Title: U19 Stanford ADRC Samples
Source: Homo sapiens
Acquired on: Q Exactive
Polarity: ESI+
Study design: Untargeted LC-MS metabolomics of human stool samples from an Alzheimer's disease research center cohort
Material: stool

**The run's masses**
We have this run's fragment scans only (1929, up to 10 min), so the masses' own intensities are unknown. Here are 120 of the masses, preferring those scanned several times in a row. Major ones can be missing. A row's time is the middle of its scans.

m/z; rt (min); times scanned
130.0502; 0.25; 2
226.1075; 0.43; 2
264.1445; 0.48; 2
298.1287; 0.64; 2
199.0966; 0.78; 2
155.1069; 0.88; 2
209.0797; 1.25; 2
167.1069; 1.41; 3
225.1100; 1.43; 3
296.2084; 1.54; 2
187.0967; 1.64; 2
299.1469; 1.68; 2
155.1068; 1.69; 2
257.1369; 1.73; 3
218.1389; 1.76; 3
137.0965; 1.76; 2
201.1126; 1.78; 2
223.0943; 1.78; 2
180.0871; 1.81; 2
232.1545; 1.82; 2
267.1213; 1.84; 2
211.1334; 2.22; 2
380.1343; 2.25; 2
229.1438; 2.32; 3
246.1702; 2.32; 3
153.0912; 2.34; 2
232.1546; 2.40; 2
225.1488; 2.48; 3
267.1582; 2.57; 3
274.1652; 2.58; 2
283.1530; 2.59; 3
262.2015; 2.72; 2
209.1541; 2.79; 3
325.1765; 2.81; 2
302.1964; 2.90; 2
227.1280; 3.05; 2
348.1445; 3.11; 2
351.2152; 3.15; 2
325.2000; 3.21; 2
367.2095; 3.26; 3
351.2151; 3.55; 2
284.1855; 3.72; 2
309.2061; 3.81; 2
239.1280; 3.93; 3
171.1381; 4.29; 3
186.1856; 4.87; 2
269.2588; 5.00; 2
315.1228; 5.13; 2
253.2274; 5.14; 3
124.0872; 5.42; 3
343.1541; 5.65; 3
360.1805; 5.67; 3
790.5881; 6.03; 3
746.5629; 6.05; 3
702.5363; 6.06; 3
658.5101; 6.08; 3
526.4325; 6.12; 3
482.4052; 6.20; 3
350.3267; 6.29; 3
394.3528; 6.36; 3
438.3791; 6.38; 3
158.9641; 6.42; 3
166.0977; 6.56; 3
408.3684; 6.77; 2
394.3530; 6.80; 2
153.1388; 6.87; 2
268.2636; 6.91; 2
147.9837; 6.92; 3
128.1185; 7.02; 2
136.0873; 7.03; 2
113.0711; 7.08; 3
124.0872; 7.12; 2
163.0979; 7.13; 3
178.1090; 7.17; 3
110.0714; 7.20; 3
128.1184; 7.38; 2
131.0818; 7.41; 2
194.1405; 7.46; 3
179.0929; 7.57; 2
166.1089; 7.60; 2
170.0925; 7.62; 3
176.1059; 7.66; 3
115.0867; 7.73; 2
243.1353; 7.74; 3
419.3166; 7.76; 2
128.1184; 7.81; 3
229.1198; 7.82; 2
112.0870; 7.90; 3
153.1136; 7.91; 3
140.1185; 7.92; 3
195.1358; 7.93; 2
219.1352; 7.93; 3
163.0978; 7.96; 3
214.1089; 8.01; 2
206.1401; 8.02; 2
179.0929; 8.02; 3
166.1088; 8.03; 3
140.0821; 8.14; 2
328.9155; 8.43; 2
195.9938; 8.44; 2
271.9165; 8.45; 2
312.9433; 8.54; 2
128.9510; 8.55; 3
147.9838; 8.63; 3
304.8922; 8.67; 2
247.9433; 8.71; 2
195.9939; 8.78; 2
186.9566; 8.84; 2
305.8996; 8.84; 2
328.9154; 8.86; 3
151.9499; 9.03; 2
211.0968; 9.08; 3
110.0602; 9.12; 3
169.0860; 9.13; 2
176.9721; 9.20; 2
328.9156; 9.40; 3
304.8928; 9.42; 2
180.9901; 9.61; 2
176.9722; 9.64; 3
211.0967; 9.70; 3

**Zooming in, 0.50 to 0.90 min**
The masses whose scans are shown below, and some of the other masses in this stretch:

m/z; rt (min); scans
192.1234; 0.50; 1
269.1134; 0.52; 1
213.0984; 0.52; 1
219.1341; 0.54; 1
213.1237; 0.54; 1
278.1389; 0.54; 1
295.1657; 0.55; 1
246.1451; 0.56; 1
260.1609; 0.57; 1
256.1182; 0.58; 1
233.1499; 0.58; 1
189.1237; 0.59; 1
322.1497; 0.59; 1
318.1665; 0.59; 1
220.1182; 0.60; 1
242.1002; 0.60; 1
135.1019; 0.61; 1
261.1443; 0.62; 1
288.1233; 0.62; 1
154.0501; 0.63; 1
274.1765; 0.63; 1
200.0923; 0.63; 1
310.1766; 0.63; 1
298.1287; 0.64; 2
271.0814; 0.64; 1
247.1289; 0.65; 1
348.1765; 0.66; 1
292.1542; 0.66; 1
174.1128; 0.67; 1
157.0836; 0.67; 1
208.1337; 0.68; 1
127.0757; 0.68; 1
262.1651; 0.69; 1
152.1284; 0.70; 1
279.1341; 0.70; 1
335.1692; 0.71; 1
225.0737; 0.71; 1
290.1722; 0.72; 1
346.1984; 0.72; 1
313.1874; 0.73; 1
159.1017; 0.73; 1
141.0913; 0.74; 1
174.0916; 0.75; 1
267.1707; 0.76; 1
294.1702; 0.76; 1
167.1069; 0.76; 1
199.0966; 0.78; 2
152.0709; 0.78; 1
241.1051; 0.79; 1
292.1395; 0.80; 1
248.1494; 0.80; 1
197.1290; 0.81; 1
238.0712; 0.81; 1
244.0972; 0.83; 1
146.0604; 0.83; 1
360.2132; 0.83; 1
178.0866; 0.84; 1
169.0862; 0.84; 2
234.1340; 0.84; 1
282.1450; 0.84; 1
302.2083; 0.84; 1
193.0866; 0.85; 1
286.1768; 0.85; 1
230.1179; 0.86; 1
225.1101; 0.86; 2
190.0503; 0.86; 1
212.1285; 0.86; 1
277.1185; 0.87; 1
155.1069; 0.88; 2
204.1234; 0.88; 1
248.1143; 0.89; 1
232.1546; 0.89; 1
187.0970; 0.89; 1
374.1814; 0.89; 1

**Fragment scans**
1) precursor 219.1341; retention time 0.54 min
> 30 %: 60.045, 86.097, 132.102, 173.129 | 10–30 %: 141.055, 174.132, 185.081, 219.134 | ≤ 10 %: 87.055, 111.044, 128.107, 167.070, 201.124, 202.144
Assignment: Ion C9H19N2O4+, likely [M+H]+ of C9H18N2O4; structure open. Confidence 0.98. Class: Carboxylic acids and derivatives.
Structure candidates for C9H18N2O4 [M+H]+, most likely first: Ser-Ile, CCC(C)C(NC(=O)C(N)CO)C(=O)O, p=0.06; Serylleucine, CC(C)CC(NC(=O)C(N)CO)C(=O)O, p=0.05; something else, p=0.89
Peaks: 60.045 = C2H6NO+; 86.097 = C5H12N+; 87.055 = C3H7N2O+; 111.044 = C6H7O2+; 128.107 = C7H14NO+; 132.102 = C6H14NO2+; 141.055 = C7H9O3+; 173.129 = C8H17N2O2+; 201.124 = C9H17N2O3+; 219.134 = C9H19N2O4+ precursor

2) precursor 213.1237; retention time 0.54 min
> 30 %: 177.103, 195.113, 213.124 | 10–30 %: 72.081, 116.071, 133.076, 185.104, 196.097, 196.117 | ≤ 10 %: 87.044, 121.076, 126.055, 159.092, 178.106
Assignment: Ion C10H17N2O3+, likely [M+H]+ of C10H16N2O3; structure open. Confidence 0.99.
Structure candidates for C10H16N2O3 [M+H]+, most likely first: OCCc1cnc(CCO)c(CCO)n1 (in silico), p=0.16; something else, p=0.84
Peaks: 72.081 = C4H10N+; 87.044 = C4H7O2+; 116.071 = C5H10NO2+; 121.076 = C7H9N2+; 126.055 = C6H8NO2+; 133.076 = C8H9N2+; 159.092 = C10H11N2+; 177.103 = C10H13N2O+; 195.113 = C10H15N2O2+; 196.097 = C10H14NO3+; 213.124 = C10H17N2O3+ precursor

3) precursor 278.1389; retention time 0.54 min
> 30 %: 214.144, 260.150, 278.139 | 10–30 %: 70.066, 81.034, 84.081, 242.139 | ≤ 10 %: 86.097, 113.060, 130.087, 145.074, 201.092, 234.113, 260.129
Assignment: Ion formula probably C15H20NO4+. Confidence 0.56.
Peaks: 70.066 = C4H8N+; 81.034 = C5H5O+; 84.081 = C5H10N+; 86.097 = C5H12N+; 113.060 = C6H9O2+; 130.087 = C6H12NO2+; 201.092 = C13H13O2+; 234.113 = C13H16NO3+; 260.129 = C15H18NO3+; 278.139 = C15H20NO4+ precursor

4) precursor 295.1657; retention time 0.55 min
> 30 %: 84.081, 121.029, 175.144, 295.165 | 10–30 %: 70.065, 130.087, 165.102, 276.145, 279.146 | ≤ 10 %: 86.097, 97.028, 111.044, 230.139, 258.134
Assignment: Ion C15H23N2O4+, likely [M+H]+ of C15H22N2O4; structure open. This scan alone may not settle the call. Confidence 0.73.
Peaks: 70.065 = C4H8N+; 84.081 = C5H10N+; 86.097 = C5H12N+; 97.028 = C5H5O2+; 111.044 = C6H7O2+; 121.029 = C7H5O2+; 130.087 = C6H12NO2+; 165.102 = C9H13N2O+; 175.144 = C8H19N2O2+; 230.139 = C11H20NO4+; 279.146 = C15H21NO4+•; 295.165 = C15H23N2O4+ precursor

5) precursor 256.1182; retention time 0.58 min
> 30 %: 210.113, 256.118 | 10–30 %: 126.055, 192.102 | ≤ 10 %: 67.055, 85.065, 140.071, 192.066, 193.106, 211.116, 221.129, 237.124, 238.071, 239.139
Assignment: Ion C12H18NO5+, likely [M+H]+ of C12H17NO5; structure open. Confidence 0.91.
Peaks: 85.065 = C5H9O+; 126.055 = C6H8NO2+; 192.066 = C10H10NO3+; 192.102 = C11H14NO2+; 210.113 = C11H16NO3+; 256.118 = C12H18NO5+ precursor

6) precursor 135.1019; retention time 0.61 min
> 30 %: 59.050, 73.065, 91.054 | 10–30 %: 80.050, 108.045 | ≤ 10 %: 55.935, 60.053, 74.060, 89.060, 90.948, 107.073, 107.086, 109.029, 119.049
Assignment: Ion C6H15O3+, likely [M+H]+ of C6H14O3; structure open. Confidence 0.94. Class: Organooxygen compounds.
Peaks: 59.050 = C3H7O+; 73.065 = C4H9O+; 89.060 = C4H9O2+

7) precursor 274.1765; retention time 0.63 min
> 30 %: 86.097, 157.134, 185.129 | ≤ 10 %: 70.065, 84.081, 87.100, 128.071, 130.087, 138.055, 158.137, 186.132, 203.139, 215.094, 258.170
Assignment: Ion C12H24N3O4+, likely [M+H]+ of C12H23N3O4; structure open. Confidence 0.95. Class: Polypeptides.
Structure candidates for C12H23N3O4 [M+H]+, most likely first: Ile-Ala-Ala, CCC(C)C(N)C(=O)NC(C)C(=O)NC(C)C(=O)O, p=0.15; Leu-Ala-Ala, CC(C)CC(N)C(=O)NC(C)C(=O)NC(C)C(=O)O, p=0.11; something else, p=0.74
Peaks: 84.081 = C5H10N+; 86.097 = C5H12N+; 157.134 = C8H17N2O+; 185.129 = C9H17N2O2+; 203.139 = C9H19N2O3+

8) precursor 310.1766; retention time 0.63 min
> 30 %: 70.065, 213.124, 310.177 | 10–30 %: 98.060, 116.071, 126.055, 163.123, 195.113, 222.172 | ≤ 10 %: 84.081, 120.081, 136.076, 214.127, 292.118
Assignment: [M+H]+ of C15H23N3O4; probably Pro-Pro-Pro, O=C(O)C1CCCN1C(=O)C1CCCN1C(=O)C1CCCN1 or a near isomer. Confidence 0.72.
Peaks: 70.065 = C4H8N+; 84.081 = C5H10N+; 98.060 = C5H8NO+; 116.071 = C5H10NO2+; 120.081 = C8H10N+; 126.055 = C6H8NO2+; 136.076 = C8H10NO+; 163.123 = C10H15N2+; 195.113 = C10H15N2O2+; 213.124 = C10H17N2O3+; 310.177 = C15H24N3O4+ precursor

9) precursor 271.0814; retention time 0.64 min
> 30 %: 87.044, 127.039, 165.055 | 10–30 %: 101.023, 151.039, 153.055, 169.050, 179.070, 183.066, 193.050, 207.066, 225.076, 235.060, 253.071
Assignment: Composition C12H15O7+; not identified further. Confidence 0.93.
Peaks: 87.044 = C4H7O2+; 101.023 = C4H5O3+; 127.039 = C6H7O3+; 151.039 = C8H7O3+; 153.055 = C8H9O3+; 165.055 = C9H9O3+; 169.050 = C8H9O4+; 179.070 = C10H11O3+; 183.066 = C9H11O4+; 193.050 = C10H9O4+; 207.066 = C11H11O4+; 225.076 = C11H13O5+; 235.060 = C12H11O5+; 253.071 = C12H13O6+

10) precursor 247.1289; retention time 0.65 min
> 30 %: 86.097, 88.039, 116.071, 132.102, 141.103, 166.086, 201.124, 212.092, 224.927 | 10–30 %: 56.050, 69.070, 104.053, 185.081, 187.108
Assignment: [M+H]+ of C10H18N2O5. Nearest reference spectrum aspartylleucine, CC(C)CC(NC(=O)C(N)CC(=O)O)C(=O)O; the fit is partial, so an isomer is as likely. (Organic acids and derivatives / Carboxylic acids and derivatives).
Peaks: 56.050 = C3H6N+; 69.070 = C5H9+; 86.097 = C5H12N+; 88.039 = C3H6NO2+; 116.071 = C5H10NO2+; 132.102 = C6H14NO2+; 141.103 = C7H13N2O+; 166.086 = C9H12NO2+; 187.108 = C8H15N2O3+; 201.124 = C9H17N2O3+; 212.092 = C10H14NO4+

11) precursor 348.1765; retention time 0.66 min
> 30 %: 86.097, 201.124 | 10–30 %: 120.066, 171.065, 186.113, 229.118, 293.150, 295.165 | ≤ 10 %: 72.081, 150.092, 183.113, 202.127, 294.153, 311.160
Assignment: Ion C14H26N3O7+, likely [M+H]+ of C14H25N3O7; structure open. Confidence 0.99. Class: Polypeptides.
Peaks: 72.081 = C4H10N+; 86.097 = C5H12N+; 120.066 = C4H10NO3+; 150.092 = C9H12NO+; 171.065 = C8H11O4+; 183.113 = C9H15N2O2+; 186.113 = C9H16NO3+; 201.124 = C9H17N2O3+; 229.118 = C10H17N2O4+

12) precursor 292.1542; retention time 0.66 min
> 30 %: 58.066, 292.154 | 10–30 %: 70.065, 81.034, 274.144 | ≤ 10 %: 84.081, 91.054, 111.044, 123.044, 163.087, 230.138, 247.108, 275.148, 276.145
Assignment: Ion formula probably C16H22NO4+. Confidence 0.86.
Peaks: 58.066 = C3H8N+; 70.065 = C4H8N+; 81.034 = C5H5O+; 84.081 = C5H10N+; 91.054 = C7H7+; 111.044 = C6H7O2+; 123.044 = C7H7O2+; 274.144 = C16H20NO3+; 292.154 = C16H22NO4+ precursor

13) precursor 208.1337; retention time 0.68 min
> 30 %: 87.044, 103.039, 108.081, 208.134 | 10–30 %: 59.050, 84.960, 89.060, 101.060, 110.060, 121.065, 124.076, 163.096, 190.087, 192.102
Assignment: Composition C12H18NO2+; not identified further. Confidence 0.98.
Peaks: 59.050 = C3H7O+; 87.044 = C4H7O2+; 101.060 = C5H9O2+; 108.081 = C7H10N+; 110.060 = C6H8NO+; 121.065 = C8H9O+; 124.076 = C7H10NO+; 192.102 = C11H14NO2+; 208.134 = C12H18NO2+ precursor

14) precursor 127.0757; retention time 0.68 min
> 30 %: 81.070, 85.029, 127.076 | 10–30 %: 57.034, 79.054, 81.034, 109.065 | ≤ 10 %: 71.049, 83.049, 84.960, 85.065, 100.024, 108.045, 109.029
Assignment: Composition C7H11O2+; not identified further. Confidence 1.00.
Peaks: 57.034 = C3H5O+; 71.049 = C4H7O+; 79.054 = C6H7+; 81.034 = C5H5O+; 81.070 = C6H9+; 83.049 = C5H7O+; 85.029 = C4H5O2+; 85.065 = C5H9O+; 109.065 = C7H9O+; 127.076 = C7H11O2+ precursor

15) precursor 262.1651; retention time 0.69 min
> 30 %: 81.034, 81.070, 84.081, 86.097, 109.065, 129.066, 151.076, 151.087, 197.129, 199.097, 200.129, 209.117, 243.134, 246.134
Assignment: Ion C12H24NO5+, likely [M+H]+ of C12H23NO5; structure open. This scan alone may not settle the call. Confidence 0.75.
Peaks: 81.034 = C5H5O+; 81.070 = C6H9+; 84.081 = C5H10N+; 86.097 = C5H12N+; 109.065 = C7H9O+; 151.076 = C9H11O2+; 199.097 = C10H15O4+; 200.129 = C10H18NO3+; 209.117 = C12H17O3+; 246.134 = C11H20NO5+

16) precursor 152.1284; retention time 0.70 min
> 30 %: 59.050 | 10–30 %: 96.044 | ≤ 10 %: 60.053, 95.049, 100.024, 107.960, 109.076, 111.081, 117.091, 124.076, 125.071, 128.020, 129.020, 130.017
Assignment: Ion C6H18NO3+, likely [M+NH4]+ of C6H14O3; structure open. Confidence 0.94.
Structure candidates for C6H14O3 [M+NH4]+, most likely first: poly(propylene glycol) macromolecule, CC(O)COC(C)CO, p=0.11; 1,1'-oxydi-2-propanol, CC(O)COCC(C)O, p=0.07; something else, p=0.82
Peaks: 59.050 = C3H7O+; 117.091 = C6H13O2+

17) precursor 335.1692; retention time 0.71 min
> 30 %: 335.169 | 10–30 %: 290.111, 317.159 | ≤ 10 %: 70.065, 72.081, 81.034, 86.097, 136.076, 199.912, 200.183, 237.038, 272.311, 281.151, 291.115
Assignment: Ion formula probably C14H24N4NaO4+. Confidence 0.81.
Peaks: 70.065 = C4H8N+; 72.081 = C4H10N+; 81.034 = C5H5O+; 86.097 = C5H12N+; 136.076 = C8H10NO+; 281.151 = C14H21N2O4+; 290.111 = C12H17N3NaO4+; 317.159 = C14H22N4NaO3+; 335.169 = C14H24N4NaO4+ precursor

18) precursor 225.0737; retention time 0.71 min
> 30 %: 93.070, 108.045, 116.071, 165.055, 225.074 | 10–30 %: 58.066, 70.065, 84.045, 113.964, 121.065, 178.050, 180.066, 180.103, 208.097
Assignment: Small ions: 116.071 C5H10NO2+, 108.045 C6H6NO+, 93.070 C7H9+, 84.045 C4H6NO+, 70.065 C4H8N+, 58.066 C3H8N+. No formula scored well. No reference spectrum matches.

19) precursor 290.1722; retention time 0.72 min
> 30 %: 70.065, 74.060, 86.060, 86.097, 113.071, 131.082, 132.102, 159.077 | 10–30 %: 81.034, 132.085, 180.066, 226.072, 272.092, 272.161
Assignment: Ion C12H24N3O5+, likely [M+H]+ of C12H23N3O5; structure open. Confidence 0.95. Class: Carboxylic acids and derivatives.
Structure candidates for C12H23N3O5 [M+H]+, most likely first: Gly-Thr-Leu, CC(C)CC(NC(=O)C(NC(=O)CN)C(C)O)C(=O)O, p=0.14; Gly-Thr-Ile, CCC(C)C(NC(=O)C(NC(=O)CN)C(C)O)C(=O)O, p=0.03; something else, p=0.83
Peaks: 70.065 = C4H8N+; 74.060 = C3H8NO+; 81.034 = C5H5O+; 86.060 = C4H8NO+; 86.097 = C5H12N+; 113.071 = C5H9N2O+; 131.082 = C5H11N2O2+; 132.102 = C6H14NO2+; 159.077 = C6H11N2O3+; 180.066 = C9H10NO3+; 272.161 = C12H22N3O4+

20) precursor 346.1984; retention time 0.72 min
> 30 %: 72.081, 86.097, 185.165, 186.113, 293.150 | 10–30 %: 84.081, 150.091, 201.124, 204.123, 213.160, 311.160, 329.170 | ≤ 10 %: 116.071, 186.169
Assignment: Ion C15H28N3O6+, likely [M+H]+ of C15H27N3O6; structure open. Confidence 0.98.
Structure candidates for C15H27N3O6 [M+H]+, most likely first: Val-Leu-Asp, CC(C)CC(NC(=O)C(N)C(C)C)C(=O)NC(CC(=O)O)C(=O)O, p=0.07; Val-Ile-Asp, CCC(C)C(NC(=O)C(N)C(C)C)C(=O)NC(CC(=O)O)C(=O)O, p=0.04; something else, p=0.89
Peaks: 72.081 = C4H10N+; 84.081 = C5H10N+; 86.097 = C5H12N+; 116.071 = C5H10NO2+; 150.091 = C9H12NO+; 185.165 = C10H21N2O+; 186.113 = C9H16NO3+; 201.124 = C9H17N2O3+; 204.123 = C9H18NO4+; 213.160 = C11H21N2O2+; 293.150 = C15H21N2O4+; 311.160 = C15H23N2O5+; 329.170 = C15H25N2O6+

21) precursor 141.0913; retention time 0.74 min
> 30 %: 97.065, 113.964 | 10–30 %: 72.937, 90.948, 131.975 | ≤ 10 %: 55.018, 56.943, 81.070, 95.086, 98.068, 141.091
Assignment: Composition C8H13O2+; not identified further. Some main peaks are unassigned, so the spectrum may be mixed.

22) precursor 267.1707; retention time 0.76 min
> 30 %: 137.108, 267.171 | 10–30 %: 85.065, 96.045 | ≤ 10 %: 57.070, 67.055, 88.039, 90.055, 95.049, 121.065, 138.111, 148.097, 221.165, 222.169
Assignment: Composition C14H23N2O3+; not identified further. Confidence 0.98.
Peaks: 57.070 = C4H9+; 67.055 = C5H7+; 85.065 = C5H9O+; 88.039 = C3H6NO2+; 90.055 = C3H8NO2+; 95.049 = C6H7O+; 96.045 = C5H6NO+; 121.065 = C8H9O+; 137.108 = C8H13N2+; 148.097 = C6H14NO3+; 221.165 = C13H21N2O+; 267.171 = C14H23N2O3+ precursor

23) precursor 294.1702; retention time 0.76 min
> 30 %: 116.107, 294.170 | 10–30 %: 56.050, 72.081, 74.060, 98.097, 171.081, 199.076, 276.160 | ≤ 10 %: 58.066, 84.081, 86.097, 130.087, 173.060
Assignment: Composition C16H24NO4+; not identified further. Confidence 1.00.
Peaks: 56.050 = C3H6N+; 58.066 = C3H8N+; 72.081 = C4H10N+; 74.060 = C3H8NO+; 84.081 = C5H10N+; 86.097 = C5H12N+; 98.097 = C6H12N+; 116.107 = C6H14NO+; 130.087 = C6H12NO2+; 199.076 = C13H11O2+; 276.160 = C16H22NO3+; 294.170 = C16H24NO4+ precursor

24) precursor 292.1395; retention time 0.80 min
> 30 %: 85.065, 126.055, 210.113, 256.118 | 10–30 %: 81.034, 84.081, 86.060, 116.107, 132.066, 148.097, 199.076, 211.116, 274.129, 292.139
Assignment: Ion C12H22NO7+, likely [M+H]+ of C12H21NO7; structure open. Confidence 0.90.
Peaks: 81.034 = C5H5O+; 84.081 = C5H10N+; 85.065 = C5H9O+; 86.060 = C4H8NO+; 116.107 = C6H14NO+; 126.055 = C6H8NO2+; 132.066 = C5H10NO3+; 148.097 = C6H14NO3+; 210.113 = C11H16NO3+; 256.118 = C12H18NO5+; 274.129 = C12H20NO6+; 292.139 = C12H22NO7+ precursor

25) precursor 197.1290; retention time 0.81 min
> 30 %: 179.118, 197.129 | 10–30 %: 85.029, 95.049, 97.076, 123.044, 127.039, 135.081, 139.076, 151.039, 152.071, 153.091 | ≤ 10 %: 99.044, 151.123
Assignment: Precursor ion composition C10H17N2O2+; no structure assigned.
Peaks: 85.029 = C4H5O2+; 95.049 = C6H7O+; 97.076 = C5H9N2+; 99.044 = C5H7O2+; 123.044 = C7H7O2+; 135.081 = C9H11O+; 139.076 = C8H11O2+; 151.123 = C9H15N2+; 152.071 = C8H10NO2+; 153.091 = C9H13O2+; 179.118 = C10H15N2O+; 197.129 = C10H17N2O2+ precursor

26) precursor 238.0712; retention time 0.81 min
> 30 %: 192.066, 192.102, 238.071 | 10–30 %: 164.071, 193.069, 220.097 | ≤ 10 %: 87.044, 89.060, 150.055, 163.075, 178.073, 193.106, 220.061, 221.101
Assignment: Ion C11H12NO5+, likely [M+H]+ of C11H11NO5; structure open. Confidence 0.94.
Peaks: 164.071 = C9H10NO2+; 192.066 = C10H10NO3+; 238.071 = C11H12NO5+ precursor

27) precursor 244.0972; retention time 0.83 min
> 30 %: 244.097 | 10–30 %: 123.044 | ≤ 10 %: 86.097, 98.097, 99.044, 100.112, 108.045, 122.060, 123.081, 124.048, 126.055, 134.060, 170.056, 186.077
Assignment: Ion C14H14NO3+, likely [M+H]+ of C14H13NO3; structure open. Confidence 0.80.
Peaks: 99.044 = C5H7O2+; 108.045 = C6H6NO+; 122.060 = C7H8NO+; 123.044 = C7H7O2+; 123.081 = C8H11O+; 126.055 = C6H8NO2+; 134.060 = C8H8NO+; 244.097 = C14H14NO3+ precursor

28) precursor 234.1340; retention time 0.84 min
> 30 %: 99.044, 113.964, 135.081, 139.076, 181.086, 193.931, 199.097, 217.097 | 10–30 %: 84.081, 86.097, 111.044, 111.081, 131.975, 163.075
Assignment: Composition C10H20NO5+; not identified further. Confidence 0.97.
Peaks: 99.044 = C5H7O2+; 111.044 = C6H7O2+; 111.081 = C7H11O+; 135.081 = C9H11O+; 139.076 = C8H11O2+; 163.075 = C10H11O2+; 181.086 = C10H13O3+; 199.097 = C10H15O4+

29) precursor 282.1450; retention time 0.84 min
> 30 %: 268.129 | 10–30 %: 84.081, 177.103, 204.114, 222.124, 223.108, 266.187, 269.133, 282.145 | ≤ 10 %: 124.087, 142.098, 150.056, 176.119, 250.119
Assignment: Mass differences fit C2H4O2 to 222.124. Small ions: 142.098 C6H12N3O+, 124.087 C6H10N3+, 84.081 C5H10N+. Formula candidates: C13H20N3O4+, score 0.36. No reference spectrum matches.

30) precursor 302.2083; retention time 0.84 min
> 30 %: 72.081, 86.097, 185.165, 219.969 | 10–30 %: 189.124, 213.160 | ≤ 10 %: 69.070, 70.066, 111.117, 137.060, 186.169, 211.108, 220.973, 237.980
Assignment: Ion C14H28N3O4+, likely [M+H]+ of C14H27N3O4; structure open. Confidence 0.94.
Structure candidates for C14H27N3O4 [M+H]+, most likely first: Ile-Val-Ala, CCC(C)C(N)C(=O)NC(C(=O)NC(C)C(=O)O)C(C)C, p=0.23; Val-Ile-Ala, CCC(C)C(NC(=O)C(N)C(C)C)C(=O)NC(C)C(=O)O, p=0.04; Leu-Val-Ala, CC(C)CC(N)C(=O)NC(C(=O)NC(C)C(=O)O)C(C)C, p=0.03; something else, p=0.70
Peaks: 69.070 = C5H9+; 70.066 = C4H8N+; 72.081 = C4H10N+; 86.097 = C5H12N+; 111.117 = C8H15+; 137.060 = C8H9O2+; 185.165 = C10H21N2O+; 189.124 = C8H17N2O3+; 213.160 = C11H21N2O2+

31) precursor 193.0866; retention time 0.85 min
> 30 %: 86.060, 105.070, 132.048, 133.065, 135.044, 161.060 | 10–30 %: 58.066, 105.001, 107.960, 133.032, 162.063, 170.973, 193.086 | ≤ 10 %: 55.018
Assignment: Composition C11H13O3+; not identified further. Confidence 0.99.
Structure candidates, most likely first: Sinapyl alcohol, COc1cc(C=CCO)cc(OC)c1O as [M+H-H2O]+, p=0.25; methyl 4-methoxycinnamate, COC(=O)C=Cc1ccc(OC)cc1 as [M+H]+, p=0.05; something else, p=0.70
Peaks: 55.018 = C3H3O+; 105.070 = C8H9+; 133.065 = C9H9O+; 135.044 = C8H7O2+; 161.060 = C10H9O2+; 193.086 = C11H13O3+ precursor

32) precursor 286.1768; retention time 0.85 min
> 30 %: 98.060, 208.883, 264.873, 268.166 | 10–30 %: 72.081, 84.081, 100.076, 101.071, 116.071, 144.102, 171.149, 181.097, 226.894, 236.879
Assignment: Ion formula probably C13H24N3O4+. Confidence 0.86.
Peaks: 72.081 = C4H10N+; 84.081 = C5H10N+; 98.060 = C5H8NO+; 100.076 = C5H10NO+; 101.071 = C4H9N2O+; 116.071 = C5H10NO2+; 144.102 = C7H14NO2+; 171.149 = C9H19N2O+; 181.097 = C9H13N2O2+; 268.166 = C13H22N3O3+

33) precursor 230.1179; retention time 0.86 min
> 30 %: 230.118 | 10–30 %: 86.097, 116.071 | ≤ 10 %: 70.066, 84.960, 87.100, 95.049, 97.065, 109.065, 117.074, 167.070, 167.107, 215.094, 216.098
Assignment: Ion C14H16NO2+, likely [M+H]+ of C14H15NO2; structure open. Confidence 0.91.
Structure candidates for C14H15NO2 [M+H]+, most likely first: 5-methoxy-2,3,4,10-tetrahydro-1H-acridin-9-one, COc1cccc2c(=O)c3c([nH]c12)CCCC3, p=0.11; 6-methoxy-2,4-dimethyl-2,3-dihydrofuro[3,2-c]quinoline, COc1cccc2c3c(c(C)nc12)CC(C)O3, p=0.06; something else, p=0.83
Peaks: 70.066 = C4H8N+; 95.049 = C6H7O+; 97.065 = C6H9O+; 109.065 = C7H9O+; 116.071 = C5H10NO2+; 215.094 = C13H13NO2+•; 230.118 = C14H16NO2+ precursor

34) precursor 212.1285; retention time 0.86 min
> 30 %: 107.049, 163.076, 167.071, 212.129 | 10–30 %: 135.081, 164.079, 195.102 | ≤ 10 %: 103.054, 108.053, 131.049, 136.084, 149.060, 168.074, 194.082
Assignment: Composition C11H18NO3+; not identified further. Confidence 1.00.
Peaks: 107.049 = C7H7O+; 135.081 = C9H11O+; 163.076 = C10H11O2+; 167.071 = C9H11O3+; 195.102 = C11H15O3+; 212.129 = C11H18NO3+ precursor

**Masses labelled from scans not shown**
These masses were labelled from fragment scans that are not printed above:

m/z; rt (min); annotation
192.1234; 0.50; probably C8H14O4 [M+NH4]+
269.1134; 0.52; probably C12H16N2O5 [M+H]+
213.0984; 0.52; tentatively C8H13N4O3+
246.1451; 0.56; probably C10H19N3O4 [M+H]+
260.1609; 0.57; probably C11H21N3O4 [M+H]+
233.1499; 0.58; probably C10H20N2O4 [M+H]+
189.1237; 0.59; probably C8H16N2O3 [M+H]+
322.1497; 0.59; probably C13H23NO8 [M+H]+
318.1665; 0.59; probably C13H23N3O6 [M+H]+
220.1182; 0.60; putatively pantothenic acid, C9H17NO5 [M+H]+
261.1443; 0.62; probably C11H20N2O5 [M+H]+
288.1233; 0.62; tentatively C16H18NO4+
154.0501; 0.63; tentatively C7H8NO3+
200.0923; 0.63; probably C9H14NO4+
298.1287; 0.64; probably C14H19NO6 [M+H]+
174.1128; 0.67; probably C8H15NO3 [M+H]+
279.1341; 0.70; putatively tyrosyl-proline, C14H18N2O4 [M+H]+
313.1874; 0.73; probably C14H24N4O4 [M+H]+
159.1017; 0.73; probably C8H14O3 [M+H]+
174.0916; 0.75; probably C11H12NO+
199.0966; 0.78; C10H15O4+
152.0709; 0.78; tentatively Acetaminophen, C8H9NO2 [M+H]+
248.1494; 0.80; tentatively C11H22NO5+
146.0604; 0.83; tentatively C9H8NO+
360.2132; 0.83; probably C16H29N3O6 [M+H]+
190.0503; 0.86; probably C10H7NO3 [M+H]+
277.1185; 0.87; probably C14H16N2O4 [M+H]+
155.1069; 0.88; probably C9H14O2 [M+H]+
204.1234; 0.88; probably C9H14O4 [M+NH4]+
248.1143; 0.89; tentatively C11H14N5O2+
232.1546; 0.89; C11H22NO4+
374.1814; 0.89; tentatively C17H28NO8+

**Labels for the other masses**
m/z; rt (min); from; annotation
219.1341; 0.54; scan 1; probably C9H18N2O4 [M+H]+
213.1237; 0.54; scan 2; probably C10H16N2O3 [M+H]+
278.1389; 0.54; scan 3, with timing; probably [M+H-NH3]+ of the molecule that gives 295.1657 (C15H22N2O4)
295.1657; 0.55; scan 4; probably C15H22N2O4 [M+H]+
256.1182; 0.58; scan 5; probably C12H17NO5 [M+H]+
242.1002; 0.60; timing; probably [M+Na]+ of the molecule that gives 220.1182 (putatively pantothenic acid)
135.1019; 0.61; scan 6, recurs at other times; probably C6H14O3 [M+H]+ (perhaps background, or a peak's tail)
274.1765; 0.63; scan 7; probably C12H23N3O4 [M+H]+
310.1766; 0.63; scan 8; likely Pro-Pro-Pro or an isomer, C15H23N3O4 [M+H]+
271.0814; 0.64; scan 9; C12H15O7+
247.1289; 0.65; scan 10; tentatively aspartylleucine or an isomer, C10H18N2O5 [M+H]+
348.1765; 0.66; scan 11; probably C14H25N3O7 [M+H]+
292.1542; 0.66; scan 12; tentatively C16H22NO4+
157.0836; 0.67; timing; probably [M+Na]+ of the molecule that gives 152.1284 (C6H14O3)
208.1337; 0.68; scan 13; C12H18NO2+
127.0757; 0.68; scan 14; C7H11O2+
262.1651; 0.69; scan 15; probably C12H23NO5 [M+H]+
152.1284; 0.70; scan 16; probably C6H14O3 [M+NH4]+
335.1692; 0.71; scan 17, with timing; probably [M+Na]+ of the molecule that gives 313.1874 (C14H24N4O4)
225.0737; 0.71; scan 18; unknown
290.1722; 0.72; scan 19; probably C12H23N3O5 [M+H]+
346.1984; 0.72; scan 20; probably C15H27N3O6 [M+H]+
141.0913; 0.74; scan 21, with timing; probably [M+H-H2O]+ of the molecule that gives 159.1017 (C8H14O3)
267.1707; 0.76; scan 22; C14H23N2O3+
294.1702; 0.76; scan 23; C16H24NO4+
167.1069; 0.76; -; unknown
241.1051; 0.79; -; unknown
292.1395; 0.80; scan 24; probably C12H21NO7 [M+H]+
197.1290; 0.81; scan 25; C10H17N2O2+
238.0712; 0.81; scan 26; probably C11H11NO5 [M+H]+
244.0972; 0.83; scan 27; probably C14H13NO3 [M+H]+
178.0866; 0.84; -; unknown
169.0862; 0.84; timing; probably [M+H-H2O]+ of the molecule that gives 204.1234 (C9H14O4)
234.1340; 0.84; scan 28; C10H20NO5+
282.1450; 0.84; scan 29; unknown
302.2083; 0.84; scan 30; probably C14H27N3O4 [M+H]+
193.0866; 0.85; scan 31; C11H13O3+
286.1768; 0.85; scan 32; tentatively C13H24N3O4+
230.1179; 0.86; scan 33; probably C14H15NO2 [M+H]+
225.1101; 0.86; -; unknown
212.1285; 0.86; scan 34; C11H18NO3+
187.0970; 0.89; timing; probably [M+H]+ of the molecule that gives 204.1234 (C9H14O4)

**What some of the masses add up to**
- At 0.55 min, 2 masses probably come from one molecule, C15H22N2O4: 295.1657 [M+H]+ and 278.1389 [M+H-NH3]+.
- At 0.60 min, 2 masses probably come from one molecule, putatively pantothenic acid (C9H17NO5): 220.1182 [M+H]+ and 242.1002 [M+Na]+.
- At 0.70 min, 2 masses probably come from one molecule, C6H14O3: 152.1284 [M+NH4]+ and 157.0836 [M+Na]+.
- At 0.73 min, 2 masses probably come from one molecule, C14H24N4O4: 313.1874 [M+H]+ and 335.1692 [M+Na]+.
- At 0.73 min, 2 masses probably come from one molecule, C8H14O3: 159.1017 [M+H]+ and 141.0913 [M+H-H2O]+.
- At 0.88 min, 3 masses probably come from one molecule, C9H14O4: 204.1234 [M+NH4]+, 187.0970 [M+H]+ and 169.0862 [M+H-H2O]+.